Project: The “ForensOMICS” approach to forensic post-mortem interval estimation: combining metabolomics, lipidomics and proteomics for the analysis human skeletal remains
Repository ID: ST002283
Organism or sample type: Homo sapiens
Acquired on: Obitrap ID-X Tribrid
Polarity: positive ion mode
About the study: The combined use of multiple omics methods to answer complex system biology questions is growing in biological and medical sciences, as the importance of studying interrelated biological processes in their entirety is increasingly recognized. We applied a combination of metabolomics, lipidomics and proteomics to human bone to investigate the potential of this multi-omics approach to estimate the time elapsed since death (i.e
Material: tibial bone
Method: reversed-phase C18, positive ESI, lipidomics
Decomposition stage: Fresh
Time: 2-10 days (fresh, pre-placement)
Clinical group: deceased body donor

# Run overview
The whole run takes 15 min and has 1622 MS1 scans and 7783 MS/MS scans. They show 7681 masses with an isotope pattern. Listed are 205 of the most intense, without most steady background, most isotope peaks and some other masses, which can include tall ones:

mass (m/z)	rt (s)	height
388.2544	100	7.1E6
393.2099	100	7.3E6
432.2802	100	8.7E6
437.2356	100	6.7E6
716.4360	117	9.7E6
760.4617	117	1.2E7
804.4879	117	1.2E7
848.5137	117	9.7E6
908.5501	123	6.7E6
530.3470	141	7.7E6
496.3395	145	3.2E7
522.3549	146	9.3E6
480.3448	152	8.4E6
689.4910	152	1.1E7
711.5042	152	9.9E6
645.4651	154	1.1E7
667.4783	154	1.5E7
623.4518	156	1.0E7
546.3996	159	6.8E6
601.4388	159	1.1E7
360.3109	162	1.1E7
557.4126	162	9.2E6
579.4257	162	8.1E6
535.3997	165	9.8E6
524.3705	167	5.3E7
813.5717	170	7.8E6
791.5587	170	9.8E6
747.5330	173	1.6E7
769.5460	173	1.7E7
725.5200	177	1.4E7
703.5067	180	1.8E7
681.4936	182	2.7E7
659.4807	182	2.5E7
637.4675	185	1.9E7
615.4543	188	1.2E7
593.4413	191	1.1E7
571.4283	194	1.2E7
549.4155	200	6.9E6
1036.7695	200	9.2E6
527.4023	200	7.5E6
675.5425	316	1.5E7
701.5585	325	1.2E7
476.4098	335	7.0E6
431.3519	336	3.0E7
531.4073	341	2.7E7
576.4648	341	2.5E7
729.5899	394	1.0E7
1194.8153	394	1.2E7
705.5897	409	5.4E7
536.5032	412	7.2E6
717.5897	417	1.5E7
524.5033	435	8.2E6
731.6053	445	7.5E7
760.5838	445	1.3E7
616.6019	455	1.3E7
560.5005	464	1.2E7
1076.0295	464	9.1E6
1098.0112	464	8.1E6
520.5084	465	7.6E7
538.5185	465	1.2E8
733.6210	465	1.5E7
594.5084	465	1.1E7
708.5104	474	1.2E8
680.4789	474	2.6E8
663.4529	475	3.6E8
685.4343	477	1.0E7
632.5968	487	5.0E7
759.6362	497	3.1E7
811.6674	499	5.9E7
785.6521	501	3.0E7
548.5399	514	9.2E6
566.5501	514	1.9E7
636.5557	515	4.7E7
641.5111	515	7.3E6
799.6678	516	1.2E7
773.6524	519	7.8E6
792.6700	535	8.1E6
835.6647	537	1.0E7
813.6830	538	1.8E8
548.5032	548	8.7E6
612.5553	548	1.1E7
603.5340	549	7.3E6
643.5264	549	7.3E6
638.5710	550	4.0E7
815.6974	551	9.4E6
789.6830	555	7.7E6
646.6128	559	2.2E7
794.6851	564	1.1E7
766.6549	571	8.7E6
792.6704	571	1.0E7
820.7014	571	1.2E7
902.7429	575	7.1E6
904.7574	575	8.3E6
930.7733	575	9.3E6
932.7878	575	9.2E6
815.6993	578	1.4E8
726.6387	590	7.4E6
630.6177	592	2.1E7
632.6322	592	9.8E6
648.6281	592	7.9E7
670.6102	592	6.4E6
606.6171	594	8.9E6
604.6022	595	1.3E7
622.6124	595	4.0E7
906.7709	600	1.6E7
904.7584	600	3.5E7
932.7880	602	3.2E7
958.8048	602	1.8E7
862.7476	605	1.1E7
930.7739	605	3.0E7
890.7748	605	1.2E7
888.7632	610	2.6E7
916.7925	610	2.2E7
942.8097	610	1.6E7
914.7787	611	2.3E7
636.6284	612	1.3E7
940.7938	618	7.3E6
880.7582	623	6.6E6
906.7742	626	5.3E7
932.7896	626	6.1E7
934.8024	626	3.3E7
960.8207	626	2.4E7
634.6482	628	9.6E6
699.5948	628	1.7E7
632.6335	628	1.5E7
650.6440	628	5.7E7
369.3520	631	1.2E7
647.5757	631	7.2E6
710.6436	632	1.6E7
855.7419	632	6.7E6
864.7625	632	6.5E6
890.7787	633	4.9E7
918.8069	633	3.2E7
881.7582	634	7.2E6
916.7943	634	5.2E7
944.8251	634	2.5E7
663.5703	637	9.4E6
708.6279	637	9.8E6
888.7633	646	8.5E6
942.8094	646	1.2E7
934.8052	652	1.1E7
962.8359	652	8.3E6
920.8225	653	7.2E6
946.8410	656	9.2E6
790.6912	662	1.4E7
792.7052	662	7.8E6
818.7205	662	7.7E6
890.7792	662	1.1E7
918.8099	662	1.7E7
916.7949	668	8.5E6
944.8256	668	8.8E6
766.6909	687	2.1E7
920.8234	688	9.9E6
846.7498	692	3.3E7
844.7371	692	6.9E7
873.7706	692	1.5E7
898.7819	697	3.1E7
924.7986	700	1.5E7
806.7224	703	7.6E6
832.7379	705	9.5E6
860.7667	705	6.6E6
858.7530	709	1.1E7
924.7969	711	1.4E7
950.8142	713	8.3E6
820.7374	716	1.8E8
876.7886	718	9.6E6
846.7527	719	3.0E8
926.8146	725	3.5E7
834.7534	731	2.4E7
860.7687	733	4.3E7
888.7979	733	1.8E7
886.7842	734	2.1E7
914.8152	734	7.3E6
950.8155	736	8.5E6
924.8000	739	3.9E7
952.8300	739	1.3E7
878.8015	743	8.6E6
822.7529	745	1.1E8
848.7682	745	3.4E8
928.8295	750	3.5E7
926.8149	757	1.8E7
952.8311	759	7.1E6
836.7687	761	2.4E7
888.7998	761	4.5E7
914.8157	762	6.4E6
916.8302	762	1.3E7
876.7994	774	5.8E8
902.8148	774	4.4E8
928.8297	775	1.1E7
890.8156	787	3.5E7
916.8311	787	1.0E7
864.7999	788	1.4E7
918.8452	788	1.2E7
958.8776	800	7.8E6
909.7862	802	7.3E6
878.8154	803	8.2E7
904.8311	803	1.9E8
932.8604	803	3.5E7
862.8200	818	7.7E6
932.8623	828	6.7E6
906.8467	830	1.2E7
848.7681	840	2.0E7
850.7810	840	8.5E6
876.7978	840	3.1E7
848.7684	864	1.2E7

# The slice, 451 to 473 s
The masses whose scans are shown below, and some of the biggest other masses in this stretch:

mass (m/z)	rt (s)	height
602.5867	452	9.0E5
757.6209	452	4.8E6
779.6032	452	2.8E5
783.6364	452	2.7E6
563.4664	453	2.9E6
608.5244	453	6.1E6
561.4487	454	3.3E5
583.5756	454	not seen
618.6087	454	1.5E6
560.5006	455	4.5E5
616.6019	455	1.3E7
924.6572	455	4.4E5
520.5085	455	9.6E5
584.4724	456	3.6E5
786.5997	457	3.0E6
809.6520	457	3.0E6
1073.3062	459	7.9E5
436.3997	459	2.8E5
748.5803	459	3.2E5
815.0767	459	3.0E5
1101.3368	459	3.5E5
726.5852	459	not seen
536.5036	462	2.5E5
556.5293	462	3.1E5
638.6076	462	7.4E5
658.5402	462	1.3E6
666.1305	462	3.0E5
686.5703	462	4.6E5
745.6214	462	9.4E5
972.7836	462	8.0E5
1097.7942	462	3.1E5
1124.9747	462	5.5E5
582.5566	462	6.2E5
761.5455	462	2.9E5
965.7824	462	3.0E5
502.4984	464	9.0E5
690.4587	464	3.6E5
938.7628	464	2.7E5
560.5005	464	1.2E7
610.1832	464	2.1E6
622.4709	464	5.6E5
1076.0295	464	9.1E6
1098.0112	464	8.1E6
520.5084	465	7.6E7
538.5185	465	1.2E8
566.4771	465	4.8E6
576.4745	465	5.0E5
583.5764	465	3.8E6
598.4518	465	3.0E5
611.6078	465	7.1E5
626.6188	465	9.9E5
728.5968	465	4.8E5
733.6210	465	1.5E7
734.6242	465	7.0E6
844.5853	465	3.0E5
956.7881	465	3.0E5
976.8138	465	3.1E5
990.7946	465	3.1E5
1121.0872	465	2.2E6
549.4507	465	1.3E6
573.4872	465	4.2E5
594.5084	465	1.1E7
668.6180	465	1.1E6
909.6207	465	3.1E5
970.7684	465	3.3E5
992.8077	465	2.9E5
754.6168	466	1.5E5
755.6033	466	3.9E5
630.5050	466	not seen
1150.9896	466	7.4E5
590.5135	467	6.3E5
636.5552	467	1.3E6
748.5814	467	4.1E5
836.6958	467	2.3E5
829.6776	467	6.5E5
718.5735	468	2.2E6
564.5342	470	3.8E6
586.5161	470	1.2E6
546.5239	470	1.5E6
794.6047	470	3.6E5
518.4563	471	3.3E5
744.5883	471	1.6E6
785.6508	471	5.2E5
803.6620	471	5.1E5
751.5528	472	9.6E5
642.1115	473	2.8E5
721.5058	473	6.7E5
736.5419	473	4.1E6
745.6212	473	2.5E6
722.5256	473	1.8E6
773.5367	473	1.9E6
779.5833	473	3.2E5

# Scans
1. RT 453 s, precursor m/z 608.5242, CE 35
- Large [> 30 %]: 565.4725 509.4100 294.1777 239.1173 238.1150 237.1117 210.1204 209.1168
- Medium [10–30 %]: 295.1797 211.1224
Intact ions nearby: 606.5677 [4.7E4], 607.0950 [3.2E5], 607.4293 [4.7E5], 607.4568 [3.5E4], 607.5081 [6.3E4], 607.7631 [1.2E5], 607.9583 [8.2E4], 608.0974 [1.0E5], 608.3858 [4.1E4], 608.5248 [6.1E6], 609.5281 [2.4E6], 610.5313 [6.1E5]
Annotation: Fragment formulas: 237.1117 C13H17O4+, 209.1168 C12H17O3+. Ion C37H70NO5+, likely [M+NH4]+ of C37H66O5; structure open.

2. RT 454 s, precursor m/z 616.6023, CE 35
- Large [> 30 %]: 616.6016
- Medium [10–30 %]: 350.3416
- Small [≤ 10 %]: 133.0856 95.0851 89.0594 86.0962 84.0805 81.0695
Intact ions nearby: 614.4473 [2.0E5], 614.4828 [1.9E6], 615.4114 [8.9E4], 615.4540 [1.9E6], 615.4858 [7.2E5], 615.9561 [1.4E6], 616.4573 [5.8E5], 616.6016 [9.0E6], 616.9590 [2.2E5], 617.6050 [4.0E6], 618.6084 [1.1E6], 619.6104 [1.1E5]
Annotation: Composition C41H78NO2+; not identified further.

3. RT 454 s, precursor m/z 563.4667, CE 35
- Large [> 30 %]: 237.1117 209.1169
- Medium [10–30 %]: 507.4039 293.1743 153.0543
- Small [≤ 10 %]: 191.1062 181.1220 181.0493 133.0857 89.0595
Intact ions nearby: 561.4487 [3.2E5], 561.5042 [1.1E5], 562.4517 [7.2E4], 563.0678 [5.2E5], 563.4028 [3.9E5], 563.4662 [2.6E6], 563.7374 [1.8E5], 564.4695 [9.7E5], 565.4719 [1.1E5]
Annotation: Assigned ions: 507.4039 C31H55O5+, 293.1743 C17H25O4+, 237.1117 C13H17O4+, 209.1169 C12H17O3+. Composition C35H63O5+; not identified further.

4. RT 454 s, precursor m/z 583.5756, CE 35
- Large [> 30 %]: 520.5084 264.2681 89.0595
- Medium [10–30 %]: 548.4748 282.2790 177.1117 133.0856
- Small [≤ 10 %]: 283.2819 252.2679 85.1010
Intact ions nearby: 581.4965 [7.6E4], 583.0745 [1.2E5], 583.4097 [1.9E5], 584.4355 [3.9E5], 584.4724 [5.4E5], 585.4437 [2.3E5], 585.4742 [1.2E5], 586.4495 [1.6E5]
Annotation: By mass alone: 89.0595 C4H9O2+, 85.1010 C6H13+. Often a marker: 89.0595 (polyethylene glycol unit); isomers are possible. No formula scored well. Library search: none.

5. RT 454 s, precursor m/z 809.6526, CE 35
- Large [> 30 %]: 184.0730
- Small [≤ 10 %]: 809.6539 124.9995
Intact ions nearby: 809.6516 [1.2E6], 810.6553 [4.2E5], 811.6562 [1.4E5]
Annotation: Ion C47H90N2O6P+, likely [M+H]+ of C47H89N2O6P; structure open.

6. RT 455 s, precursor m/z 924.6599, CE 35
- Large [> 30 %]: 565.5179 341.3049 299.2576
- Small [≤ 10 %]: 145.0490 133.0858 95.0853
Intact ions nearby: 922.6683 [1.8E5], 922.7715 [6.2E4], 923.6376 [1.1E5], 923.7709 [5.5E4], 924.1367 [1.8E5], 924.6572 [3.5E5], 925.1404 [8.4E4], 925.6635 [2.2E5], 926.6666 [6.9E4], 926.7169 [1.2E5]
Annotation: [M+NH4]+ of DGDG 15:0_18:0, C48H90O15 (rule-based lipid annotation).

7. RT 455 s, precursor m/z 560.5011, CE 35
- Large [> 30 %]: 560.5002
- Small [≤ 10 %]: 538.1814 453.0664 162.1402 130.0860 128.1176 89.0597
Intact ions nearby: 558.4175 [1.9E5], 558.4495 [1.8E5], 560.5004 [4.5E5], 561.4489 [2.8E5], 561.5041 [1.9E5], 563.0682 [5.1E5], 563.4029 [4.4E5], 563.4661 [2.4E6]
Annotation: A weak lead: Cer 34:1;O2, C34H67NO3, [M+Na]+. Another ion of the same compound would help confirm this.

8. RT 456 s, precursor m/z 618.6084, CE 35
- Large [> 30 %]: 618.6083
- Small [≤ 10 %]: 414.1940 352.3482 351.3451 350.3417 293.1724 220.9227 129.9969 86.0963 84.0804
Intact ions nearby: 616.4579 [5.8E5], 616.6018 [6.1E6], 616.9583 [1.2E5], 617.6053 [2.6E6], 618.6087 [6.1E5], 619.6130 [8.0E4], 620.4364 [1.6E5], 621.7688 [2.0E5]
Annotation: Tentative composition C41H78NO2+. What was isolated is the M+2 isotope of that ion.

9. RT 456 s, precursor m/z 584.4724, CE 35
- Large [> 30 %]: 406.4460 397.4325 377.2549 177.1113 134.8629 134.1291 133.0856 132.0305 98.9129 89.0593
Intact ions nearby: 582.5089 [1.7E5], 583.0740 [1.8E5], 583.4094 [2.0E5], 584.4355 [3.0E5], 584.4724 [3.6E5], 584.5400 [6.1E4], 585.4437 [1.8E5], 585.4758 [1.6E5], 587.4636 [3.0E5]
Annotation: Tentatively CCCCCCCCCCCCCCOCCOCCOCCOCCOCCOCCOCCOCCO or a related isomer (C30H62O9, [M+NH4]+). The spectrum may be mixed.

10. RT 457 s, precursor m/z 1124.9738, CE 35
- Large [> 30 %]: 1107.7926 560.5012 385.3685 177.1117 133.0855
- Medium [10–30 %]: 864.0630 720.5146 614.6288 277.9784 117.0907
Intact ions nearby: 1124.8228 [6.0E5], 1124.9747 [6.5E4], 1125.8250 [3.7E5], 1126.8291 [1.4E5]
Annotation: By mass alone: 117.0907 C6H13O2+. No formula scored well. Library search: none. The spectrum may be mixed.

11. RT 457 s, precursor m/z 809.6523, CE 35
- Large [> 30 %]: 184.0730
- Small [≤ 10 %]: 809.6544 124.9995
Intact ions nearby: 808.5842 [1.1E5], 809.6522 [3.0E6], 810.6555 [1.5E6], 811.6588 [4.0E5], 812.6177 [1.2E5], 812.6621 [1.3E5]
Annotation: Fragments: 184.0730 C5H15NO4P+, 124.9995 C2H6O4P+. Composition C47H90N2O6P+; not identified further. Class: Sphingolipids.

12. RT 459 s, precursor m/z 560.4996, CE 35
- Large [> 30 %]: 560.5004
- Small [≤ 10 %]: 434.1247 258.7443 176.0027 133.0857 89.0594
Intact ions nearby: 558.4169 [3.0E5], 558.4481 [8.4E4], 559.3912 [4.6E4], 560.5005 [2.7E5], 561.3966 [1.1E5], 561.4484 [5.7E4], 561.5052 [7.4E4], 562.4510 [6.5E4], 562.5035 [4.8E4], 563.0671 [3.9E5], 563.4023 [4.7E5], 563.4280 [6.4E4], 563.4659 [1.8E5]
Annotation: Composition C34H67NNaO3+; not identified further. Another ion of the same compound would help confirm this.

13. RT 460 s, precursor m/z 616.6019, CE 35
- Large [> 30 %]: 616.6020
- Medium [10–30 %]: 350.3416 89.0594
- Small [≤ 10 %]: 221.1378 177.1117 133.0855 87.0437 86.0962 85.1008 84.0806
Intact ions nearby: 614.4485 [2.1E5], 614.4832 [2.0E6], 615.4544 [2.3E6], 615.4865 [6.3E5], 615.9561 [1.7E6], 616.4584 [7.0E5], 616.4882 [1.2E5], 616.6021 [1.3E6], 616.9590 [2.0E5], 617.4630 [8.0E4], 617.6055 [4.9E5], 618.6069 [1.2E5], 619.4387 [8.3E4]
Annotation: Composition C41H78NO2+; not identified further. A better scan would help confirm this. The spectrum may be mixed.

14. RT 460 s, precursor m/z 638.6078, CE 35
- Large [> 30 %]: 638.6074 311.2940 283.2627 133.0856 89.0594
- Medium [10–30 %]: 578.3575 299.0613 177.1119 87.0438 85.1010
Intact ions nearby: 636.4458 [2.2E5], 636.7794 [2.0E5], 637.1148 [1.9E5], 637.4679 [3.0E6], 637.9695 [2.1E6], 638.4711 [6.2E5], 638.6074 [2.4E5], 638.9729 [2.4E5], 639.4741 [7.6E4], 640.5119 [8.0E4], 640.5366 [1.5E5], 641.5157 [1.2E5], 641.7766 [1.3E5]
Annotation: Composition C40H80NO4+; not identified further. A better scan would help confirm this. The spectrum may be mixed.

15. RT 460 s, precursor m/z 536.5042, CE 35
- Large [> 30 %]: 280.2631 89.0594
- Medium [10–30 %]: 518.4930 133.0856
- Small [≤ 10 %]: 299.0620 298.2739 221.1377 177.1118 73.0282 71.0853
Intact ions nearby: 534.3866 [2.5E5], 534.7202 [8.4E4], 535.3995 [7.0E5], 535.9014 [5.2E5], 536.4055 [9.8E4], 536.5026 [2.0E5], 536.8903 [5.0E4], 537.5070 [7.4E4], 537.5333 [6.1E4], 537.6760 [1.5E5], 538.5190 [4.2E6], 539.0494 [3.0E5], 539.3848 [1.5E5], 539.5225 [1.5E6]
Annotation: By mass alone: 89.0594 C4H9O2+, 71.0853 C5H11+. Often a marker: 89.0594 (polyethylene glycol unit); isomers are possible. No formula scored well. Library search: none. The spectrum may be mixed.

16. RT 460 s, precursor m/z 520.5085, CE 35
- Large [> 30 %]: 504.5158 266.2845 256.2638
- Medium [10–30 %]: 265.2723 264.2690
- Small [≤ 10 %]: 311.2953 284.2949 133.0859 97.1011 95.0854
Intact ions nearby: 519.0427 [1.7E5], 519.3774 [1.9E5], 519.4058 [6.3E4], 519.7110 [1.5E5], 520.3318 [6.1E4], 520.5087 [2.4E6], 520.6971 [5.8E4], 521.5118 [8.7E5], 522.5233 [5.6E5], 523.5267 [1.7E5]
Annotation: Assigned ions: 284.2949 C18H38NO+, 95.0854 C7H11+. Composition C34H66NO2+; not identified further.

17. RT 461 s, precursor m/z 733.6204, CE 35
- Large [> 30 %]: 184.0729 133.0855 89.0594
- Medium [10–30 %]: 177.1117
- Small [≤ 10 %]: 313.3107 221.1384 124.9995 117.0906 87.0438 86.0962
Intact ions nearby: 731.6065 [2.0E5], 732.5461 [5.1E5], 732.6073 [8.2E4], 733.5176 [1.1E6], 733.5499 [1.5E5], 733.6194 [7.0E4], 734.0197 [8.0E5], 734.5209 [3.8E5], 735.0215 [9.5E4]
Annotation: Ion C41H86N2O6P+, likely [M+H]+ of C41H85N2O6P; structure open. Class: Sphingolipids. A better scan would help confirm this. The spectrum may be mixed.

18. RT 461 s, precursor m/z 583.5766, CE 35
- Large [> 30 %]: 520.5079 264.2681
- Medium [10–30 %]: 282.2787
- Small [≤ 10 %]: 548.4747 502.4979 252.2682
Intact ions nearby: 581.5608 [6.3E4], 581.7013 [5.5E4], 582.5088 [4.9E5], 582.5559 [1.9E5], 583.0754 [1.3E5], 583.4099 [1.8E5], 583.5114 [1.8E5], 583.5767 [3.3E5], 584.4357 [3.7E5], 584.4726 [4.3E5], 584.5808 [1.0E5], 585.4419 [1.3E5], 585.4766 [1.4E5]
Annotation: A weak lead: Cer 36:1;O2, C36H71NO3, [M+NH4]+. The spectrum may be mixed.

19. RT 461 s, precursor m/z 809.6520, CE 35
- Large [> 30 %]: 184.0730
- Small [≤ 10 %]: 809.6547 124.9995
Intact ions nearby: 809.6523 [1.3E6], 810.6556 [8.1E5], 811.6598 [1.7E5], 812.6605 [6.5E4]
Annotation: Assigned ions: 184.0730 C5H15NO4P+, 124.9995 C2H6O4P+. Ion C47H90N2O6P+, likely [M+H]+ of C47H89N2O6P; structure open.

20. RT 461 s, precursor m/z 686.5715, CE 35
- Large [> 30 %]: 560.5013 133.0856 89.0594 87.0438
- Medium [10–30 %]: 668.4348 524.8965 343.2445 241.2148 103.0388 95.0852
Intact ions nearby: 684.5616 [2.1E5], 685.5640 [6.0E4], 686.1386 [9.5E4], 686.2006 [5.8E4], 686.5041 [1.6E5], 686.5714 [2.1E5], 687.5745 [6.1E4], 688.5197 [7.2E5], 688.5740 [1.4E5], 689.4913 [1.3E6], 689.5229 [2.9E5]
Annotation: By mass alone: 103.0388 C4H7O3+, 95.0852 C7H11+, 89.0594 C4H9O2+, 87.0438 C4H7O2+. Often a marker: 89.0594 (polyethylene glycol unit); isomers are possible. No formula scored well. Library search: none. The spectrum may be mixed.

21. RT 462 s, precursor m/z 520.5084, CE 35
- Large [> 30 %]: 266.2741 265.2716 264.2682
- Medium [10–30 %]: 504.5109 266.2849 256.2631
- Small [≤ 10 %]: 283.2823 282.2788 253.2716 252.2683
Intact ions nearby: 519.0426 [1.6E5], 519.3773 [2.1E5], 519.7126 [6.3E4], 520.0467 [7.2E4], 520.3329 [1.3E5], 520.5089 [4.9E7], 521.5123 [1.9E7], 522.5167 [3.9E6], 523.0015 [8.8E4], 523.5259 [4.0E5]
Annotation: Peaks explained: 282.2788 C18H36NO+, 264.2682 C18H34N+, 256.2631 C16H34NO+, 252.2683 C17H34N+. Composition C34H66NO2+; not identified further. Some main peaks are unassigned, so the spectrum may be mixed.

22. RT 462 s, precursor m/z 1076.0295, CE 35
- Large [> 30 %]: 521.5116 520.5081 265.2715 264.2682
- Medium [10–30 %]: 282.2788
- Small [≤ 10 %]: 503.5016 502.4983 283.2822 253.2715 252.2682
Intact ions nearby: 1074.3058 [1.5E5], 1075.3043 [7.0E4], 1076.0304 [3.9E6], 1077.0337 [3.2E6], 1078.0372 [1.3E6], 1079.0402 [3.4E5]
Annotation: Peaks explained: 282.2788 C18H36NO+, 264.2682 C18H34N+, 252.2682 C17H34N+. Composition C68H135N2O6+; not identified further. Some main peaks are unassigned, so the spectrum may be mixed.

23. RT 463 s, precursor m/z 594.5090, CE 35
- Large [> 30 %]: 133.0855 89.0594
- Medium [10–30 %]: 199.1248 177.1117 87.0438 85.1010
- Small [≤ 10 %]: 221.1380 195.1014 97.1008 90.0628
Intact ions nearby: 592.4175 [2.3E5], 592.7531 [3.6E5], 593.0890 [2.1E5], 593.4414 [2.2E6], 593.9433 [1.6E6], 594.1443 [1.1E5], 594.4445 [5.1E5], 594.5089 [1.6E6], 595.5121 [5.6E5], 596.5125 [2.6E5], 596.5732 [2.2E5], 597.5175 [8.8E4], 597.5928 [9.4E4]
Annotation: By mass alone: 97.1008 C7H13+, 89.0594 C4H9O2+, 87.0438 C4H7O2+, 85.1010 C6H13+. Often a marker: 89.0594 (polyethylene glycol unit); isomers are possible. No formula scored well. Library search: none. The spectrum may be mixed.

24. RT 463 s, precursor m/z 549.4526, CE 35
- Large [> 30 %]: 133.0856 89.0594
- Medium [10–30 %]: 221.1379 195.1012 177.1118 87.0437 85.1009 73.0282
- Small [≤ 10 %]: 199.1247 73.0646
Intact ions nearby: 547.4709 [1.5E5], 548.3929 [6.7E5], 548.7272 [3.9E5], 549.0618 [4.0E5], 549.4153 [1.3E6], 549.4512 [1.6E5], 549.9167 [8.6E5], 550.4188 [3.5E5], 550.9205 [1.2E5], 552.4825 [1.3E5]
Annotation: By mass alone: 89.0594 C4H9O2+, 87.0437 C4H7O2+, 85.1009 C6H13+, 73.0646 C4H9O+, 73.0282 C3H5O2+. Often a marker: 89.0594 (polyethylene glycol unit); isomers are possible. No formula scored well. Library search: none. The spectrum may be mixed.

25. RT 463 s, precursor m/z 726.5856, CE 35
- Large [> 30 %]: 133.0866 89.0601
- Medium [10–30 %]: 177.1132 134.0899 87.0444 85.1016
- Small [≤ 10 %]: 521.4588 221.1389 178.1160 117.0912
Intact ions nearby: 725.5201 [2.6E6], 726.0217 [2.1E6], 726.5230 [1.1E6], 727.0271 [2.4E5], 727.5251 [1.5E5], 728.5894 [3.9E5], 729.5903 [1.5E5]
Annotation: By mass alone: 117.0912 C6H13O2+, 87.0444 C4H7O2+, 85.1016 C6H13+. No formula scored well. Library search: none.

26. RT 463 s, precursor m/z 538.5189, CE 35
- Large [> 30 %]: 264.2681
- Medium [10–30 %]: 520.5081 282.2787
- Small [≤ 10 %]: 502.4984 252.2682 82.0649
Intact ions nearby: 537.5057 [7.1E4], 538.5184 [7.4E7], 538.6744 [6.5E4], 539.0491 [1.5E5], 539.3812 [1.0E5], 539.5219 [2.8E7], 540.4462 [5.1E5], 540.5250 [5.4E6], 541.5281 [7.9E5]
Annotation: Comes out with scan 12, and together they fit one molecule, C34H67NO3, as [M+Na]+ there and [M+H]+ here. Fragment formulas: 520.5081 C34H66NO2+, 282.2787 C18H36NO+, 264.2681 C18H34N+, 252.2682 C17H34N+. Fragments are those of a ceramide. Mass fits Cer 18:1;O2/16:0, C34H67NO3, as [M+H]+.

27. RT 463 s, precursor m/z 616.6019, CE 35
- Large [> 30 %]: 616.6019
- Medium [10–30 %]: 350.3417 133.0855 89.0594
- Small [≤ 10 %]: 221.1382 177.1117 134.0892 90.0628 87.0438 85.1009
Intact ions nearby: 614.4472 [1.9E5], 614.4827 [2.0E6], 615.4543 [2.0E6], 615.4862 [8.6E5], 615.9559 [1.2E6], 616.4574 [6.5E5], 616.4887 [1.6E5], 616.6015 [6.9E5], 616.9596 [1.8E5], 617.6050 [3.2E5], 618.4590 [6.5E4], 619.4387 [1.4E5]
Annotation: Composition C41H78NO2+; not identified further. A better scan would help confirm this. The spectrum may be mixed.

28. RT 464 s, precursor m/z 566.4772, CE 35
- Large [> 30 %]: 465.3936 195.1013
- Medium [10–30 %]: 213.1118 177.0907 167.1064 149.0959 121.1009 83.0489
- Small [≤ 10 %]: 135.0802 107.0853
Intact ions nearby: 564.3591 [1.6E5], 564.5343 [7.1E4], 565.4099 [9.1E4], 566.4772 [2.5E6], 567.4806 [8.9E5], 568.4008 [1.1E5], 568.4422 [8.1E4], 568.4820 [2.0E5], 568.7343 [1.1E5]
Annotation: Fragment formulas: 465.3936 C29H53O4+, 195.1013 C11H15O3+, 167.1064 C10H15O2+, 149.0959 C10H13O+. Tentative composition C34H64NO5+.

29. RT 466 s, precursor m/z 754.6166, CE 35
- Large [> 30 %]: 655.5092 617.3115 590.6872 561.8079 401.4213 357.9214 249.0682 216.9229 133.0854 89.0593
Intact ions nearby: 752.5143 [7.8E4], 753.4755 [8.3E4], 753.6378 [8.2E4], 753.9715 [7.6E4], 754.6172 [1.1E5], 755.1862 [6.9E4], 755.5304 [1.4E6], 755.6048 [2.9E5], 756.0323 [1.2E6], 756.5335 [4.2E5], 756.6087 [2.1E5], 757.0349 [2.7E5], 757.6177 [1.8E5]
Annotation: Tentative composition C44H84NO8+. A better scan would help confirm this. Some main peaks are unassigned, so the spectrum may be mixed. The spectrum may be mixed.

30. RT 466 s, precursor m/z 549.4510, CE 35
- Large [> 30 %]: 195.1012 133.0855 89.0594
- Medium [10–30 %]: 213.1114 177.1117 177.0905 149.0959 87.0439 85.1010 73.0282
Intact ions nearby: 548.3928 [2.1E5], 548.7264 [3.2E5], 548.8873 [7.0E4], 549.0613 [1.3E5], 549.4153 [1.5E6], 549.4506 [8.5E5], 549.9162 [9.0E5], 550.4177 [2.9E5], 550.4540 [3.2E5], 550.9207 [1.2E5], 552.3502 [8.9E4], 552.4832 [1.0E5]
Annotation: Tentative composition C34H61O5+. Another ion of the same compound would help confirm this. The spectrum may be mixed.

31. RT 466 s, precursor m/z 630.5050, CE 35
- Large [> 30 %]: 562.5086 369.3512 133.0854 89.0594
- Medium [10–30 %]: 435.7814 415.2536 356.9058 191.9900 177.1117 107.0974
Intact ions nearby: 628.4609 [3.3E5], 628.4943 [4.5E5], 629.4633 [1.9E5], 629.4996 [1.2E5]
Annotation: Tentative composition C32H70NO10+. What was isolated is the M+2 isotope of that ion.

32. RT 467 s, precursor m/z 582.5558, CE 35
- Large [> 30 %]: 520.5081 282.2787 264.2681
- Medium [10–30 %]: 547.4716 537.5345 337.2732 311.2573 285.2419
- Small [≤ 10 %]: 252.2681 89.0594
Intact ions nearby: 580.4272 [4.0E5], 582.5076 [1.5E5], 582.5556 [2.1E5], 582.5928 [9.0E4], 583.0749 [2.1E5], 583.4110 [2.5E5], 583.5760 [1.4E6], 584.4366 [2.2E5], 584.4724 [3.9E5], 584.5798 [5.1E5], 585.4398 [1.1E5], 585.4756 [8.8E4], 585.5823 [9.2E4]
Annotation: By mass alone: 89.0594 C4H9O2+. Formula candidates: C35H72N3O3+ 0.10. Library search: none. The spectrum may be mixed.

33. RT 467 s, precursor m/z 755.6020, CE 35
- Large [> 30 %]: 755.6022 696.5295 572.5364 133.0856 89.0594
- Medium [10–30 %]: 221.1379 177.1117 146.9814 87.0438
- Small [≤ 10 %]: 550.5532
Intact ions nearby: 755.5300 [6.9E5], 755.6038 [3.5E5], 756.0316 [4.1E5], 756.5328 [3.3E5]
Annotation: Comes out with scan 17, and the two masses fit one molecule, C41H85N2O6P, as [M+H]+ there and [M+Na]+ here. Precursor loses C3H9N to 696.5295. Probably SM 36:0;O2, C41H85N2O6P, as [M+Na]+. Another ion of the same compound would help confirm this. The spectrum may be mixed.

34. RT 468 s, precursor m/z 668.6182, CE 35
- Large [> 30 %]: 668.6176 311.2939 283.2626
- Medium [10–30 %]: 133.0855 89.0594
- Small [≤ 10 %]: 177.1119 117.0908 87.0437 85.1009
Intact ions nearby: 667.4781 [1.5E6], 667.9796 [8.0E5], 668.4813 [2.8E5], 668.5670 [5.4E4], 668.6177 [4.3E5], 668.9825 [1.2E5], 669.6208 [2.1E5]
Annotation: Tentative composition C41H82NO5+. The spectrum may be mixed.

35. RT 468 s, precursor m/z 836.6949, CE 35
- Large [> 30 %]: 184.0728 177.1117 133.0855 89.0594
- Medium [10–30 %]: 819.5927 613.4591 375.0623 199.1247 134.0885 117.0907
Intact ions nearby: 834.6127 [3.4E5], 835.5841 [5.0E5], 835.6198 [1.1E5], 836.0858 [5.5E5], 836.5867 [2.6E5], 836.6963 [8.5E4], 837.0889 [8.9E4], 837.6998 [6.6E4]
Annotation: By mass alone: 117.0907 C6H13O2+, 89.0594 C4H9O2+. Often a marker: 89.0594 (polyethylene glycol unit); isomers are possible. No formula scored well. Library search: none. The spectrum may be mixed.

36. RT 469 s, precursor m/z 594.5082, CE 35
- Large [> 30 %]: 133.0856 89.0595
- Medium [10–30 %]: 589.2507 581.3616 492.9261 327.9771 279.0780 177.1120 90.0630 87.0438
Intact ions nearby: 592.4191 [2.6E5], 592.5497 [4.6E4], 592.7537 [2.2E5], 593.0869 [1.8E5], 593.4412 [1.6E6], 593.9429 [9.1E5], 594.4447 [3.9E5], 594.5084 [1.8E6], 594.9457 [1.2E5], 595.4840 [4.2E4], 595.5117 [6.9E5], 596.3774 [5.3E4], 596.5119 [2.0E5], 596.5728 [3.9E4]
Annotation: By mass alone: 89.0595 C4H9O2+, 87.0438 C4H7O2+. Often a marker: 89.0595 (polyethylene glycol unit); isomers are possible. No formula scored well. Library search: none.

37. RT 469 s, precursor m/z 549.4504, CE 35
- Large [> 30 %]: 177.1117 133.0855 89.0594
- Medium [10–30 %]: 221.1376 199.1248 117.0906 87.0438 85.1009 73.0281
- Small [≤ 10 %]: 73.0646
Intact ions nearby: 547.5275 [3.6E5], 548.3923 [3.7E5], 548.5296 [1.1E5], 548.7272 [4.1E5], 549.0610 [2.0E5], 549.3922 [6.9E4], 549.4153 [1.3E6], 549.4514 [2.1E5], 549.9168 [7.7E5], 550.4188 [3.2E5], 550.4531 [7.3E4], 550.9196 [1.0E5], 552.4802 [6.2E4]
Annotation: Tentative composition C34H61O5+. Another ion of the same compound would help confirm this. The spectrum may be mixed.

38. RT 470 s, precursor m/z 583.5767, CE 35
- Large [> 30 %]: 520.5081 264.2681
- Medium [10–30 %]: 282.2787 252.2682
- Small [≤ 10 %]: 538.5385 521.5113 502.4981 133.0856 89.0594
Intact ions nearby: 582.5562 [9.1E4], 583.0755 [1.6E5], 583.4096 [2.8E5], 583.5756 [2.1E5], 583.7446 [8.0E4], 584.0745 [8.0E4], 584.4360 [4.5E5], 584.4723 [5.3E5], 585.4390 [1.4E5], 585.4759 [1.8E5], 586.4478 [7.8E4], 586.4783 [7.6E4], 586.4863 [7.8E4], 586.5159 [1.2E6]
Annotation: A weak lead: Cer 36:1;O2, C36H71NO3, [M+NH4]+. The spectrum may be mixed.

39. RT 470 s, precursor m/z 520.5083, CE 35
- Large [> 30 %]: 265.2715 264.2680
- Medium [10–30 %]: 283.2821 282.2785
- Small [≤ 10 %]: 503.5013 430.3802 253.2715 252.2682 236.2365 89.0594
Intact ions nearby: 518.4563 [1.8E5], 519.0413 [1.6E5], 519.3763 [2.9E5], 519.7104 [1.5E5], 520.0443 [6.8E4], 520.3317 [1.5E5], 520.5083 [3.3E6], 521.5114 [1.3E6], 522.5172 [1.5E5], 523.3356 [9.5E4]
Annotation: Comes out with scan 26, and the two masses fit one molecule, C34H67NO3, as [M+H]+ there and [M+H-H2O]+ here. That would make the ion C34H66NO2+.

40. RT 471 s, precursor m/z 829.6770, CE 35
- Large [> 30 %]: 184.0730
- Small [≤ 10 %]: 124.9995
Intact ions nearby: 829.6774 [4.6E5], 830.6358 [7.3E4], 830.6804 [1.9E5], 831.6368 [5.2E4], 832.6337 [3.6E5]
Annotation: Tentative composition C47H94N2O7P+.

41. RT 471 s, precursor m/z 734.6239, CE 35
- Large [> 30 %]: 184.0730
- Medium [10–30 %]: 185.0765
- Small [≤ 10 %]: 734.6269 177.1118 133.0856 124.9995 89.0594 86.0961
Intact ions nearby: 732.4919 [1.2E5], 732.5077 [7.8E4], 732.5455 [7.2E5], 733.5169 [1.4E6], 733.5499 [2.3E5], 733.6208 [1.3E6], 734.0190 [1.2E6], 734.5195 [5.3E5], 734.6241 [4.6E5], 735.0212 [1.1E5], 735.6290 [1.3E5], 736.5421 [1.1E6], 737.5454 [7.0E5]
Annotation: Probably SM 36:0;O2, C41H85N2O6P, as [M+H]+. What was isolated is the M+1 isotope of that ion. The spectrum may be mixed.

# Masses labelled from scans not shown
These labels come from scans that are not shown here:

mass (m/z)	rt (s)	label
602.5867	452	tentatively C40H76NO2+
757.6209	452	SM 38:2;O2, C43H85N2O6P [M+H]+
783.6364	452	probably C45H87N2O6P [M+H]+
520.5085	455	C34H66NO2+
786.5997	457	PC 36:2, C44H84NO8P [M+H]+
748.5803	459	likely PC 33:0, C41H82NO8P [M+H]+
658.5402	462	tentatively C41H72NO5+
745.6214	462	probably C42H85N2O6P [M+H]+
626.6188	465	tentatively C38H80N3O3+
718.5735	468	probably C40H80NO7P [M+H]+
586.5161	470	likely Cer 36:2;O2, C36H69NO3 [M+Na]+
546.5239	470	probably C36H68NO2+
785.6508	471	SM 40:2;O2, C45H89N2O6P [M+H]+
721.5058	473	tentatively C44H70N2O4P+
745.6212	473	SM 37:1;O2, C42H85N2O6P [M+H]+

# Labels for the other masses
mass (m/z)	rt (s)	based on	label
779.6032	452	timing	probably [M+Na]+ of the molecule that gives 757.6209 (SM 38:2;O2)
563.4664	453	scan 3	C35H63O5+
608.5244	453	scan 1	probably C37H66O5 [M+NH4]+
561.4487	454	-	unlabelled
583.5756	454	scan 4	unlabelled
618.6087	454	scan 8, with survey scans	probably an isotope peak of 616.6019
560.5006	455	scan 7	tentatively Cer 34:1;O2, C34H67NO3 [M+Na]+
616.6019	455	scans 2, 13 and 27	C41H78NO2+
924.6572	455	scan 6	DGDG 15:0_18:0, C48H90O15 [M+NH4]+
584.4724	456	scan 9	tentatively CCCCCCCCCCCCCCOCCOCCOCCOCCOCCOCCOCCOCCO or an isomer, C30H62O9 [M+NH4]+ (the spectrum may be mixed), usually a lab contaminant
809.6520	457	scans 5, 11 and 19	probably C47H89N2O6P [M+H]+
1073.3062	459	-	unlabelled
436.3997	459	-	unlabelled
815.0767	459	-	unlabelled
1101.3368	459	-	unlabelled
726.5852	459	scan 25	unlabelled
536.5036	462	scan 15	unlabelled
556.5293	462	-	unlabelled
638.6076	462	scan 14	probably C40H80NO4+ (the spectrum may be mixed)
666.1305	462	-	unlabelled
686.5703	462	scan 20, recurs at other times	unlabelled (perhaps background, or a peak's tail)
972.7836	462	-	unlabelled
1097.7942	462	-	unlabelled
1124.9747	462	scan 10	unlabelled
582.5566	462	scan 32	unlabelled
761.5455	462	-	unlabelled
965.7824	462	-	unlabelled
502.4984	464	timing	probably [M+H-2H2O]+ of the molecule that gives 538.5185 (Cer 18:1;O2/16:0)
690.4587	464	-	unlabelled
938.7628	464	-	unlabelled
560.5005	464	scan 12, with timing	probably [M+Na]+ of the molecule that gives 538.5185 (Cer 18:1;O2/16:0)
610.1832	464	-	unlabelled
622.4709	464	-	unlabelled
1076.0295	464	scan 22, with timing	probably [2M+H]+ of the molecule that gives 538.5185 (Cer 18:1;O2/16:0)
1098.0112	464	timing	probably [2M+Na]+ of the molecule that gives 538.5185 (Cer 18:1;O2/16:0)
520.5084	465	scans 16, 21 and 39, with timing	probably [M+H-H2O]+ of the molecule that gives 538.5185 (Cer 18:1;O2/16:0)
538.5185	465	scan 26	Cer 18:1;O2/16:0, C34H67NO3 [M+H]+
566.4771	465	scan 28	tentatively C34H64NO5+
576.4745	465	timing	probably [M+K]+ of the molecule that gives 538.5185 (Cer 18:1;O2/16:0)
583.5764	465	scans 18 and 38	tentatively Cer 36:1;O2, C36H71NO3 [M+NH4]+ (the spectrum may be mixed)
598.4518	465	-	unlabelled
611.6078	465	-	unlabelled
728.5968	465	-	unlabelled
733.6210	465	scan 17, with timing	probably [M+H]+ of the molecule that gives 755.6033 (likely SM 36:0;O2)
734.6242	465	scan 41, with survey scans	probably an isotope peak of 733.6210
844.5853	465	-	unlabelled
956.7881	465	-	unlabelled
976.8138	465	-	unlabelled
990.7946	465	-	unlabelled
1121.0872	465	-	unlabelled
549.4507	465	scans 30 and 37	tentatively C34H61O5+ (the spectrum may be mixed)
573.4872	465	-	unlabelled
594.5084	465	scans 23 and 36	unlabelled
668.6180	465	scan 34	tentatively C41H82NO5+ (the spectrum may be mixed)
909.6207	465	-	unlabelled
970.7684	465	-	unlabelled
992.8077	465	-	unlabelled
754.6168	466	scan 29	tentatively C44H84NO8+ (the spectrum may be mixed)
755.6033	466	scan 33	likely SM 36:0;O2, C41H85N2O6P [M+Na]+ (the spectrum may be mixed)
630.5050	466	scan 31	perhaps an isotope peak of C32H70NO10+ (not in the survey scan, so doubtful)
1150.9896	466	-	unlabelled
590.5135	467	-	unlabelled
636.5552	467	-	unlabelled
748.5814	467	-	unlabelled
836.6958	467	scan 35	unlabelled
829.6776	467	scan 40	tentatively C47H94N2O7P+
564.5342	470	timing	probably [M+H]+ of the molecule that gives 586.5161 (likely Cer 36:2;O2)
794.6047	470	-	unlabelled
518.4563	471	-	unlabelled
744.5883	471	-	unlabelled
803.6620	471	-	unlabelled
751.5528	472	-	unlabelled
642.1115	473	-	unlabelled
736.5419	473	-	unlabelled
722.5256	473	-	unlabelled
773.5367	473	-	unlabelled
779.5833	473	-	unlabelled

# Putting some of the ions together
- At 452 s, 2 masses probably come from one molecule, SM 38:2;O2 (C43H85N2O6P): 757.6209 [M+H]+ and 779.6032 [M+Na]+.
- At 465 s, 7 masses probably come from one molecule, Cer 18:1;O2/16:0 (C34H67NO3): 538.5185 [M+H]+, 560.5005 [M+Na]+, 576.4745 [M+K]+, 520.5084 [M+H-H2O]+, 502.4984 [M+H-2H2O]+, 1076.0295 [2M+H]+ and 1098.0112 [2M+Na]+.
- At 466 s, 2 masses probably come from one molecule, likely SM 36:0;O2 (C41H85N2O6P): 755.6033 [M+Na]+ and 733.6210 [M+H]+.
- At 470 s, 2 masses probably come from one molecule, likely Cer 36:2;O2 (C36H69NO3): 586.5161 [M+Na]+ and 564.5342 [M+H]+.